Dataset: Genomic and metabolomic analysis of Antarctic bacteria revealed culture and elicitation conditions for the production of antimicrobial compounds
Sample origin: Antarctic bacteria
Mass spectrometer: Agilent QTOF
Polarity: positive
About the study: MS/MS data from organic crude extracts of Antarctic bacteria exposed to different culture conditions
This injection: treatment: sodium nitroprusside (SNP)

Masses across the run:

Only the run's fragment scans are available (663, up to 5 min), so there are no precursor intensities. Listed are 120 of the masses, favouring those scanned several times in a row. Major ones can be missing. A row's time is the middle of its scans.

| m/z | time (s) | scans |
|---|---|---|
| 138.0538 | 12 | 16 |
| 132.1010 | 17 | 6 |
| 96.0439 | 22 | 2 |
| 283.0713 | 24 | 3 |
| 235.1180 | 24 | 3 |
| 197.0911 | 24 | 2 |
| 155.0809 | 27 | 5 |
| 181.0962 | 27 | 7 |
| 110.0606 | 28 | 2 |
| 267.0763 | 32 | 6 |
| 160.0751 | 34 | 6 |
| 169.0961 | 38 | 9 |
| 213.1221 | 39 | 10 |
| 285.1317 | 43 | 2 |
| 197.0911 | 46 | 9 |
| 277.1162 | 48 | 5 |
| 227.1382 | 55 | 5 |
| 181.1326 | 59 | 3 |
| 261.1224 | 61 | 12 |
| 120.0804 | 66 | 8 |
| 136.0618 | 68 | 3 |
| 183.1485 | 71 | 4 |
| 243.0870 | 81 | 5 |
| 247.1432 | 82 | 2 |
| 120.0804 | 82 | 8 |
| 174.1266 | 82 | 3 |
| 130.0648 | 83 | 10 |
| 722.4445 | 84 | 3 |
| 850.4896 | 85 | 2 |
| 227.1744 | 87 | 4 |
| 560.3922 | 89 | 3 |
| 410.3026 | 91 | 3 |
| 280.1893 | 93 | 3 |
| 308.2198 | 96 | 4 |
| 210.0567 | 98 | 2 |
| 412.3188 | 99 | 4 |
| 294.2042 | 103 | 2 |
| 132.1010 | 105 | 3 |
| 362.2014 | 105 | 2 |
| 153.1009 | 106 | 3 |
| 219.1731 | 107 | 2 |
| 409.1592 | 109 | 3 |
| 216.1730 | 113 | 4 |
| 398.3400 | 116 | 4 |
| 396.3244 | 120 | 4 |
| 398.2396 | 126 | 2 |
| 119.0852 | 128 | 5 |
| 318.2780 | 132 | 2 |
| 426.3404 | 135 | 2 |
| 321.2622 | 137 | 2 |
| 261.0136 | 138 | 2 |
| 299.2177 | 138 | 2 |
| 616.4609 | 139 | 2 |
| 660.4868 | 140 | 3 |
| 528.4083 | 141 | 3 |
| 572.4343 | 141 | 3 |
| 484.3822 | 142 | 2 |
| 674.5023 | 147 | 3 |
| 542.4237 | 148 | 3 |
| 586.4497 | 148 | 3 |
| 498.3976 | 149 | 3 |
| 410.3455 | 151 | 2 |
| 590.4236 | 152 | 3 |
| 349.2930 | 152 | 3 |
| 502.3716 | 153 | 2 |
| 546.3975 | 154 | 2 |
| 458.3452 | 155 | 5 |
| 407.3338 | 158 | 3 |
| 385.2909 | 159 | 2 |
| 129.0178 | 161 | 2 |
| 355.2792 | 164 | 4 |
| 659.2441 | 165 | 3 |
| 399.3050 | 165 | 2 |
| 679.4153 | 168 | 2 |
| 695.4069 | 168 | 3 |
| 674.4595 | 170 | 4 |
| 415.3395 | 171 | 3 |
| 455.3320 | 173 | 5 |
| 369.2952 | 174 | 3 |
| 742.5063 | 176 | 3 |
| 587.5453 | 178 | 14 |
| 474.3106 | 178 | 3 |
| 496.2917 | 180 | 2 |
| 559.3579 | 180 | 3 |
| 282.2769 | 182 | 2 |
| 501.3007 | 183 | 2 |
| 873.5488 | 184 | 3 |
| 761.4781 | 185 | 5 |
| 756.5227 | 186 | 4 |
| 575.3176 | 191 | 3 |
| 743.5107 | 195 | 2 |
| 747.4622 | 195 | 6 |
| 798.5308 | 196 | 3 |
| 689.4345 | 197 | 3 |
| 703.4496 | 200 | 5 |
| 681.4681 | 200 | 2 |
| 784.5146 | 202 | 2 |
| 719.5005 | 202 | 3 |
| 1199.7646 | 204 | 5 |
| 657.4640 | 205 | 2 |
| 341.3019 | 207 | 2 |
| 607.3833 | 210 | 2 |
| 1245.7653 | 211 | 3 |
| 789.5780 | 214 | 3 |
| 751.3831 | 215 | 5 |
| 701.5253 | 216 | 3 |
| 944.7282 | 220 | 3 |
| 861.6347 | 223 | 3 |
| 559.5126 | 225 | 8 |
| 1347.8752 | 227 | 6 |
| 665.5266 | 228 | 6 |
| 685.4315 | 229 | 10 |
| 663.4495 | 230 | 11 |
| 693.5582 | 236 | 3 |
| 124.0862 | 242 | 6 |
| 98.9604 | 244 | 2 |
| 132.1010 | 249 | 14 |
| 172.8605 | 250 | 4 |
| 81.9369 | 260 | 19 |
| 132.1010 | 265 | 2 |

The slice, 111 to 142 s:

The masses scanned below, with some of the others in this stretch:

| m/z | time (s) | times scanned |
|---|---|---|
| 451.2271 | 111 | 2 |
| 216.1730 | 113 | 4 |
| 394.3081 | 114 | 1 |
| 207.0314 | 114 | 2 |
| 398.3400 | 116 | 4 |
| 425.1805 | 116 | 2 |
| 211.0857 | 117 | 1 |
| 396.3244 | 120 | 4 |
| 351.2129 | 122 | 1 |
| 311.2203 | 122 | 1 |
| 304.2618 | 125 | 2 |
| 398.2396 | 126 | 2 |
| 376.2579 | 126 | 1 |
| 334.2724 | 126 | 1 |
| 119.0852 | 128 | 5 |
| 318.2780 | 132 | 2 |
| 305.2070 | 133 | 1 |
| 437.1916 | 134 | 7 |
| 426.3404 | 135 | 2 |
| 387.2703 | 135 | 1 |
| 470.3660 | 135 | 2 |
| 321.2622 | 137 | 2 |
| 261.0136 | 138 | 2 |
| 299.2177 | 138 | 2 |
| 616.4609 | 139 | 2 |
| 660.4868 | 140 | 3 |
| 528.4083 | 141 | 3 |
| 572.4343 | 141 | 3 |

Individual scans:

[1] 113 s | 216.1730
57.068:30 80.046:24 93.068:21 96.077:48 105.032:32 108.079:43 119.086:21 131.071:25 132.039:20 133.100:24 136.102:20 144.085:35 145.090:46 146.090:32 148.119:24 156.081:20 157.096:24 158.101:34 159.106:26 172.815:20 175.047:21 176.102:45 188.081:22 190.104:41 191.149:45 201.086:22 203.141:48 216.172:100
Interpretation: Fragments with one fitting formula: 57.068 C4H9+.

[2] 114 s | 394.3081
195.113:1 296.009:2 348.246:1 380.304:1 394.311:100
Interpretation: Tentative composition C27H40NO+. This scan alone may not settle the call.

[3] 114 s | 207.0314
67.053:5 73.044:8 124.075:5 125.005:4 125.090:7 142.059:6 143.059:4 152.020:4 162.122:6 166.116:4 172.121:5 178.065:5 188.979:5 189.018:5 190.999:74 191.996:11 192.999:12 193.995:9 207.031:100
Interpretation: Not annotated.

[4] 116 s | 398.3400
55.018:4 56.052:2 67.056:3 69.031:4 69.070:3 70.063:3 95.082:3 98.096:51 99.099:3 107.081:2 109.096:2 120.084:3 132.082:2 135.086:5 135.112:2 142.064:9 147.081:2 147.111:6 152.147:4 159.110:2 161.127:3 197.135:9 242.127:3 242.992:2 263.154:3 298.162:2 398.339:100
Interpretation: [M+H]+ of C27H43NO; best candidate, uncertain: Solanidine, CC1CCC2C(C)C3C(CC4C5CC=C6CC(O)CCC6(C)C5CCC43C)N2C1. Likely class: Steroids and steroid derivatives.
Fragment ions:
- m/z 55.018 C3H3O+
- m/z 69.070 C5H9+
- m/z 98.096 C6H12N+
- m/z 142.064 C10H8N+
- m/z 147.081 C10H11O+
- m/z 398.339 precursor
Structure candidates, most likely first:
- Solanidine, CC1CCC2C(C)C3C(CC4C5CC=C6CC(O)CCC6(C)C5CCC43C)N2C1 as [M+H]+: 58%
- CC1CCC2C(C)C3C(CC4C5CCC6=CC(O)CCC6(C)C5CCC43C)N2C1 as [M+H]+: 18%
- Teinemine, CC1CCC(C(C)C2C(O)CC3C4CC=C5CC(O)CCC5(C)C4CCC32C)NC1 as [M+H-H2O]+: 6%
- other: 18%

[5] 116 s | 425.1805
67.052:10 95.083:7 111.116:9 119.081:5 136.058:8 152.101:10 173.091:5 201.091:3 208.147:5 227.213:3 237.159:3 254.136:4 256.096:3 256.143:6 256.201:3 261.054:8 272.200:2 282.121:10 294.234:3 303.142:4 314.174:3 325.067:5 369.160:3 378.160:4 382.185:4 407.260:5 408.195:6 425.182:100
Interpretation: Fragments with one fitting formula: 111.116 C8H15+.

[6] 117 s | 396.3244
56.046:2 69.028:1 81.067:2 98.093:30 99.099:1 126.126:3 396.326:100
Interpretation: Tentative composition C27H42NO+. Another ion of the same compound would help confirm this.

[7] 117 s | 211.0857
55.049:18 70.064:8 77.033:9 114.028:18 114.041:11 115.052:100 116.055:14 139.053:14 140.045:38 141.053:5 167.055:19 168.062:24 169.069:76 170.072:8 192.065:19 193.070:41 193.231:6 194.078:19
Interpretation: The ion is C13H11N2O+. This scan alone may not settle the call. Some main peaks are unassigned, so the spectrum may be mixed.

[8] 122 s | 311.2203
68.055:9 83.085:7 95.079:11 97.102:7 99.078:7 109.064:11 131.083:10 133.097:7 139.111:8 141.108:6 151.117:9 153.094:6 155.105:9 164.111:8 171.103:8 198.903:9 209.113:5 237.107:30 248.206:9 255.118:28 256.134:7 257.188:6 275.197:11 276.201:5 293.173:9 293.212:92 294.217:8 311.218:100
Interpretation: A weak lead: FA 18:3;O2, C18H30O4, [M+H]+.
Fragment ions:
- m/z 83.085 C6H11+
- m/z 97.102 C7H13+
- m/z 109.064 C7H9O+
- m/z 139.111 C9H15O+ (loss of C9H16O3)
- m/z 155.105 C9H15O2+ (loss of C9H16O2)
- m/z 257.188 C18H25O+ (loss of 3 H2O)
- m/z 275.197 C18H27O2+ (loss of 2 H2O)
- m/z 293.212 C18H29O3+ (loss of H2O)
- m/z 311.218 precursor

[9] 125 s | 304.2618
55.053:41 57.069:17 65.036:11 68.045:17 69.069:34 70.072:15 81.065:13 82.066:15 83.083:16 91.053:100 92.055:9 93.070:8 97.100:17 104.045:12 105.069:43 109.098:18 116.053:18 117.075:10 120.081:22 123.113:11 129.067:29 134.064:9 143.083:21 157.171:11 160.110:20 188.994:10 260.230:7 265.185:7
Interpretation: Tentative composition C20H34NO+.
Fragment ions:
- m/z 55.053 C4H7+
- m/z 57.069 C4H9+
- m/z 69.069 C5H9+
- m/z 82.066 C5H8N+
- m/z 91.053 C7H7+
- m/z 93.070 C7H9+
- m/z 97.100 C7H13+
- m/z 105.069 C8H9+ (loss of C12H25NO)
- m/z 120.081 C8H10N+ (loss of C12H24O)
- m/z 160.110 C11H14N+ (loss of C9H20O)
Structure candidates for C20H33NO [M+H]+, most likely first:
- Vitroprocine H, CCCCC=CCCCCCC(O)C(N)Cc1ccccc1: 15%
- 2-amino-1-phenyltetradec-6-en-3-ol, CCCCCCCC=CCCC(O)C(N)Cc1ccccc1: 6%
- CC1(CCc2cccc(C(O)CCN)c2)CCCCCCC1: 6%
- other: 73%

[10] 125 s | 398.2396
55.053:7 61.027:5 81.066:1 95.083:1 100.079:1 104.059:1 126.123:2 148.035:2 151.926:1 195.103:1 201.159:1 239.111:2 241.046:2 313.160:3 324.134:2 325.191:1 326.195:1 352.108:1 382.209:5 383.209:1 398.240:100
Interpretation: [M+Na]+ of C21H33N3O3; best candidate, uncertain: CC(C)(C)C(=O)Nc1cc(NC(=O)C(C)(C)C)cc(NC(=O)C(C)(C)C)c1. Another ion of the same compound would help confirm this.
Fragment ions:
- m/z 55.053 C4H7+
- m/z 148.035 C6H7NNaO2+
- m/z 195.103 C11H15O3+
- m/z 201.159 C10H21N2O2+ (loss of C11H12NNaO)
- m/z 382.209 C20H29N3NaO3+ (loss of CH4)
- m/z 398.240 precursor

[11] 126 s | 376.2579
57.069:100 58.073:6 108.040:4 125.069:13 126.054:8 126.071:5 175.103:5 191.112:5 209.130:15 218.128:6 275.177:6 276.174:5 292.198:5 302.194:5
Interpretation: Elutes with scan 10, and the two masses fit one molecule, C21H33N3O3, as [M+Na]+ there and [M+H]+ here. [M+H]+ of C21H33N3O3; best candidate, uncertain: CC(C)(C)C(=O)Nc1cc(NC(=O)C(C)(C)C)cc(NC(=O)C(C)(C)C)c1.
Fragment ions:
- m/z 57.069 C4H9+
- m/z 125.069 C6H9N2O+
- m/z 126.054 C6H8NO2+
- m/z 218.128 C12H16N3O+ (loss of C9H18O2)
- m/z 275.177 C16H23N2O2+ (loss of C5H11NO)
- m/z 276.174 C20H22N+
Structure candidates for C21H33N3O3 [M+H]+, most likely first:
- CC(C)(C)C(=O)Nc1cc(NC(=O)C(C)(C)C)cc(NC(=O)C(C)(C)C)c1: 63%
- CC(C)CC(=O)Nc1cc(NC(=O)C(C)(C)C)cc(NC(=O)C(C)(C)C)c1: 7%
- CC(C)(C)C(=O)Nc1cccc(NC(=O)C(C)(C)C)c1NC(=O)C(C)(C)C: 3%
- CC(C)(C)C(=O)Nc1ccc(NC(=O)C(C)(C)C)c(NC(=O)C(C)(C)C)c1: 3%
- other: 24%

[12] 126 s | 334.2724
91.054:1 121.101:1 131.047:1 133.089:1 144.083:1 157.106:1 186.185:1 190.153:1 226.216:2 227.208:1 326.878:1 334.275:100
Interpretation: Tentative composition C21H36NO2+.
Fragment ions:
- m/z 91.054 C7H7+
- m/z 121.101 C9H13+
- m/z 186.185 C11H24NO+ (loss of C10H12O)
- m/z 226.216 C14H28NO+ (loss of C7H8O)
- m/z 334.275 precursor
Structure candidates for C21H35NO2 [M+H]+, most likely first:
- 4-phenylmethoxytetradecanamide, CCCCCCCCCCC(CCC(N)=O)OCc1ccccc1: 13%
- other: 87%

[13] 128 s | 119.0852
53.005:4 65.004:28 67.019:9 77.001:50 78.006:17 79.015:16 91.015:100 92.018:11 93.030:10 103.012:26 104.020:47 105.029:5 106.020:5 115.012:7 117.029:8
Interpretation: The ion is C9H11+. This scan alone may not settle the call. Some main peaks are unassigned, so the spectrum may be mixed.

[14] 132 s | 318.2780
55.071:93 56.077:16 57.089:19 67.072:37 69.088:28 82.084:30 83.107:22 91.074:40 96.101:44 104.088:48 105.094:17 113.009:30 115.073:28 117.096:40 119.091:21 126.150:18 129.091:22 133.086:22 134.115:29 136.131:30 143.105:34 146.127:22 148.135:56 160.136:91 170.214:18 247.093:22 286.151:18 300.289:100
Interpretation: The ion is C21H36NO+. This scan alone may not settle the call. Some main peaks are unassigned, so the spectrum may be mixed.

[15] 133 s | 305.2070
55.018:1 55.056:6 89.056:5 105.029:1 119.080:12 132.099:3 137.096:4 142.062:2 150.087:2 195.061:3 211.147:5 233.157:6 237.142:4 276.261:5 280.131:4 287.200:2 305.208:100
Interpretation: Fragments with one fitting formula: 119.080 C4H11N2O2+, 55.056 C4H7+, 55.018 C3H3O+.

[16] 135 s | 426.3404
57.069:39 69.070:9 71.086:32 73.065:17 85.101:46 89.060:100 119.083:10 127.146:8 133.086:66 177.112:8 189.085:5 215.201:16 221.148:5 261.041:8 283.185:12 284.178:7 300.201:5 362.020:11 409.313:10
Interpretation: [M+NH4]+ of C21H44O7; a weak lead is CCCCCCCCCOCCOCCOCCOCCOCCOCCO or something close to it. Likely class: Organooxygen compounds.
Fragment ions:
- m/z 57.069 C4H9+
- m/z 69.070 C5H9+
- m/z 71.086 C5H11+
- m/z 73.065 C4H9O+
- m/z 85.101 C6H13+
- m/z 89.060 C4H9O2+
- m/z 127.146 C9H19+
- m/z 133.086 C6H13O3+
- m/z 177.112 C8H17O4+
- m/z 215.201 C13H27O2+
- m/z 409.313 C21H45O7+ (loss of NH3)
Structure candidates for C21H44O7 [M+NH4]+, most likely first:
- CCCCCCCCCOCCOCCOCCOCCOCCOCCO: 37%
- CC(C)CCCCCCOCCOCCOCCOCCOCCOCCO (in silico): 4%
- other: 59%

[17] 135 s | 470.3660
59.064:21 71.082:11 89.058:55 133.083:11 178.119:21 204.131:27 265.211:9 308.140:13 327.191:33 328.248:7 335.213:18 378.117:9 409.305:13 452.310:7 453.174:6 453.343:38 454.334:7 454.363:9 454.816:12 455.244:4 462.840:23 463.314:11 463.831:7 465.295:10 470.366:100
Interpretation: Tentative composition C23H52NO8+. This scan alone may not settle the call.

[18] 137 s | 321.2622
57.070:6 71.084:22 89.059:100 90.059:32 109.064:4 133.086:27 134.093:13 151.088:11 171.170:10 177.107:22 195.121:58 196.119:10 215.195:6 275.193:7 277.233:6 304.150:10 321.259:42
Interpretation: Likely formula C17H36O5 ([M+H]+, ion C17H37O5+). This scan alone may not settle the call.
Fragment ions:
- m/z 57.070 C4H9+
- m/z 71.084 C5H11+
- m/z 109.064 C7H9O+
- m/z 195.121 C8H19O5+ (loss of C9H18)
- m/z 321.259 precursor
Structure candidates for C17H36O5 [M+H]+, most likely first:
- 2-[2-[2-(2-nonoxyethoxy)ethoxy]ethoxy]ethanol, CCCCCCCCCOCCOCCOCCOCCO: 31%
- 2-[2-[2-[2-(3-methyloctoxy)ethoxy]ethoxy]ethoxy]ethanol, CCCCCC(C)CCOCCOCCOCCOCCO: 3%
- 2-[2-[2-(2-nonan-2-yloxyethoxy)ethoxy]ethoxy]ethanol, CCCCCCCC(C)OCCOCCOCCOCCO: 3%
- 2-[2-[2-[2-(6-methyloctoxy)ethoxy]ethoxy]ethoxy]ethanol, CCC(C)CCCCCOCCOCCOCCOCCO: 3%
- other: 60%

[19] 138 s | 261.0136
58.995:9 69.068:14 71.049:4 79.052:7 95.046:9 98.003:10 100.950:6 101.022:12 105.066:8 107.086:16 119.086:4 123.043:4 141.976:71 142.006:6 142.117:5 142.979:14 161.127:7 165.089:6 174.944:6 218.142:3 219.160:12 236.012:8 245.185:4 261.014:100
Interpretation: Fragments with one fitting formula: 69.068 C5H9+. Tentative formulas, best first: C6H10N2NaO6S+ 0.10.

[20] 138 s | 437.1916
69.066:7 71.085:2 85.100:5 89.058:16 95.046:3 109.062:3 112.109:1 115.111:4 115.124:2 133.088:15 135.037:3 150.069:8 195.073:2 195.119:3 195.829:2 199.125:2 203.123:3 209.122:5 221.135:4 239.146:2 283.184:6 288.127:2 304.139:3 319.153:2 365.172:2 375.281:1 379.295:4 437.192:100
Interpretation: Tentative composition C24H30NaO6+. Another ion of the same compound would help confirm this.

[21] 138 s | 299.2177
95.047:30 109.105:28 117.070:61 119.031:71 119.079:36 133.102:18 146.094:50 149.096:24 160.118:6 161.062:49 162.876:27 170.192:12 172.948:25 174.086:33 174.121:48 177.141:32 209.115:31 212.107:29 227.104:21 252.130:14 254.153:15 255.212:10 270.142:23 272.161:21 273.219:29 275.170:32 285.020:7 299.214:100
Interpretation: No annotation.

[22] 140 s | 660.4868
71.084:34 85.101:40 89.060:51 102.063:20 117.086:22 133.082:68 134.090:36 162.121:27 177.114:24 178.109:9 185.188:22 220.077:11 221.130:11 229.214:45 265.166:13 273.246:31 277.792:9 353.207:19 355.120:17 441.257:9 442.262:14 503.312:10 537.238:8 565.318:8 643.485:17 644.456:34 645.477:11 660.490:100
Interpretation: Tentative composition C32H70NO12+.
Fragment ions:
- m/z 71.084 C5H11+
- m/z 85.101 C6H13+
- m/z 89.060 C4H9O2+
- m/z 185.188 C12H25O+
- m/z 221.130 C17H17+
- m/z 229.214 C14H29O2+
- m/z 265.166 C12H25O6+
- m/z 353.207 C23H29O3+
- m/z 644.456 C31H66NO12+ (loss of CH4)
- m/z 660.490 precursor

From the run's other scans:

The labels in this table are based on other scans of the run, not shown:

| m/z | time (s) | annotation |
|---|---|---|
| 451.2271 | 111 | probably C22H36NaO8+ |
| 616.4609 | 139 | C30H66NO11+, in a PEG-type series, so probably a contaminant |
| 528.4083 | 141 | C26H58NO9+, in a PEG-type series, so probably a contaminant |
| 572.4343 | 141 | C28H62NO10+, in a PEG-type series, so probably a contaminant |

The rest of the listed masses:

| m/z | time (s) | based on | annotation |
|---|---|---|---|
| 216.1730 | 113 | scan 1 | unknown |
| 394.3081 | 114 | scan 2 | tentatively C27H40NO+ |
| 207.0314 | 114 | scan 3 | unknown |
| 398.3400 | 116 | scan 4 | tentatively Solanidine, C27H43NO [M+H]+ |
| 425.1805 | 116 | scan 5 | unknown |
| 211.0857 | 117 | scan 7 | probably C13H11N2O+ (the spectrum may be mixed) |
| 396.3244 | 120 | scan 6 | tentatively C27H42NO+ |
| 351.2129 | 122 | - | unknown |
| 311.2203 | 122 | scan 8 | tentatively FA 18:3;O2, C18H30O4 [M+H]+ |
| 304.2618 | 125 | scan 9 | tentatively C20H34NO+ |
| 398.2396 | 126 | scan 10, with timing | probably [M+Na]+ of the molecule that gives 376.2579 (C21H33N3O3), usually a lab contaminant |
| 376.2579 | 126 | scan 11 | tentatively CC(C)(C)C(=O)Nc1cc(NC(=O)C(C)(C)C)cc(NC(=O)C(C)(C)C)c1, C21H33N3O3 [M+H]+, usually a lab contaminant |
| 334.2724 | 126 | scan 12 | tentatively C21H36NO2+ |
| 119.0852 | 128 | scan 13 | probably C9H11+ (the spectrum may be mixed) |
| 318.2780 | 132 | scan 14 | probably C21H36NO+ (the spectrum may be mixed) |
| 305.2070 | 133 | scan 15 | unknown |
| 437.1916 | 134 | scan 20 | tentatively C24H30NaO6+ |
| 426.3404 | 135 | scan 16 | tentatively CCCCCCCCCOCCOCCOCCOCCOCCOCCO or an isomer, C21H44O7 [M+NH4]+, usually a lab contaminant |
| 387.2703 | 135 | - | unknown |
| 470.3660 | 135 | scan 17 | tentatively C23H52NO8+ |
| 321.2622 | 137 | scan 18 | probably C17H36O5 [M+H]+ |
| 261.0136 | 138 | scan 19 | unknown |
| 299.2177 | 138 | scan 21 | unknown |
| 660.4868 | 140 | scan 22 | tentatively C32H70NO12+, in a PEG-type series, so probably a contaminant |

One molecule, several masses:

- At 126 s, 2 masses probably come from one molecule, tentatively CC(C)(C)C(=O)Nc1cc(NC(=O)C(C)(C)C)cc(NC(=O)C(C)(C)C)c1 (C21H33N3O3), usually a lab contaminant: 376.2579 [M+H]+ and 398.2396 [M+Na]+.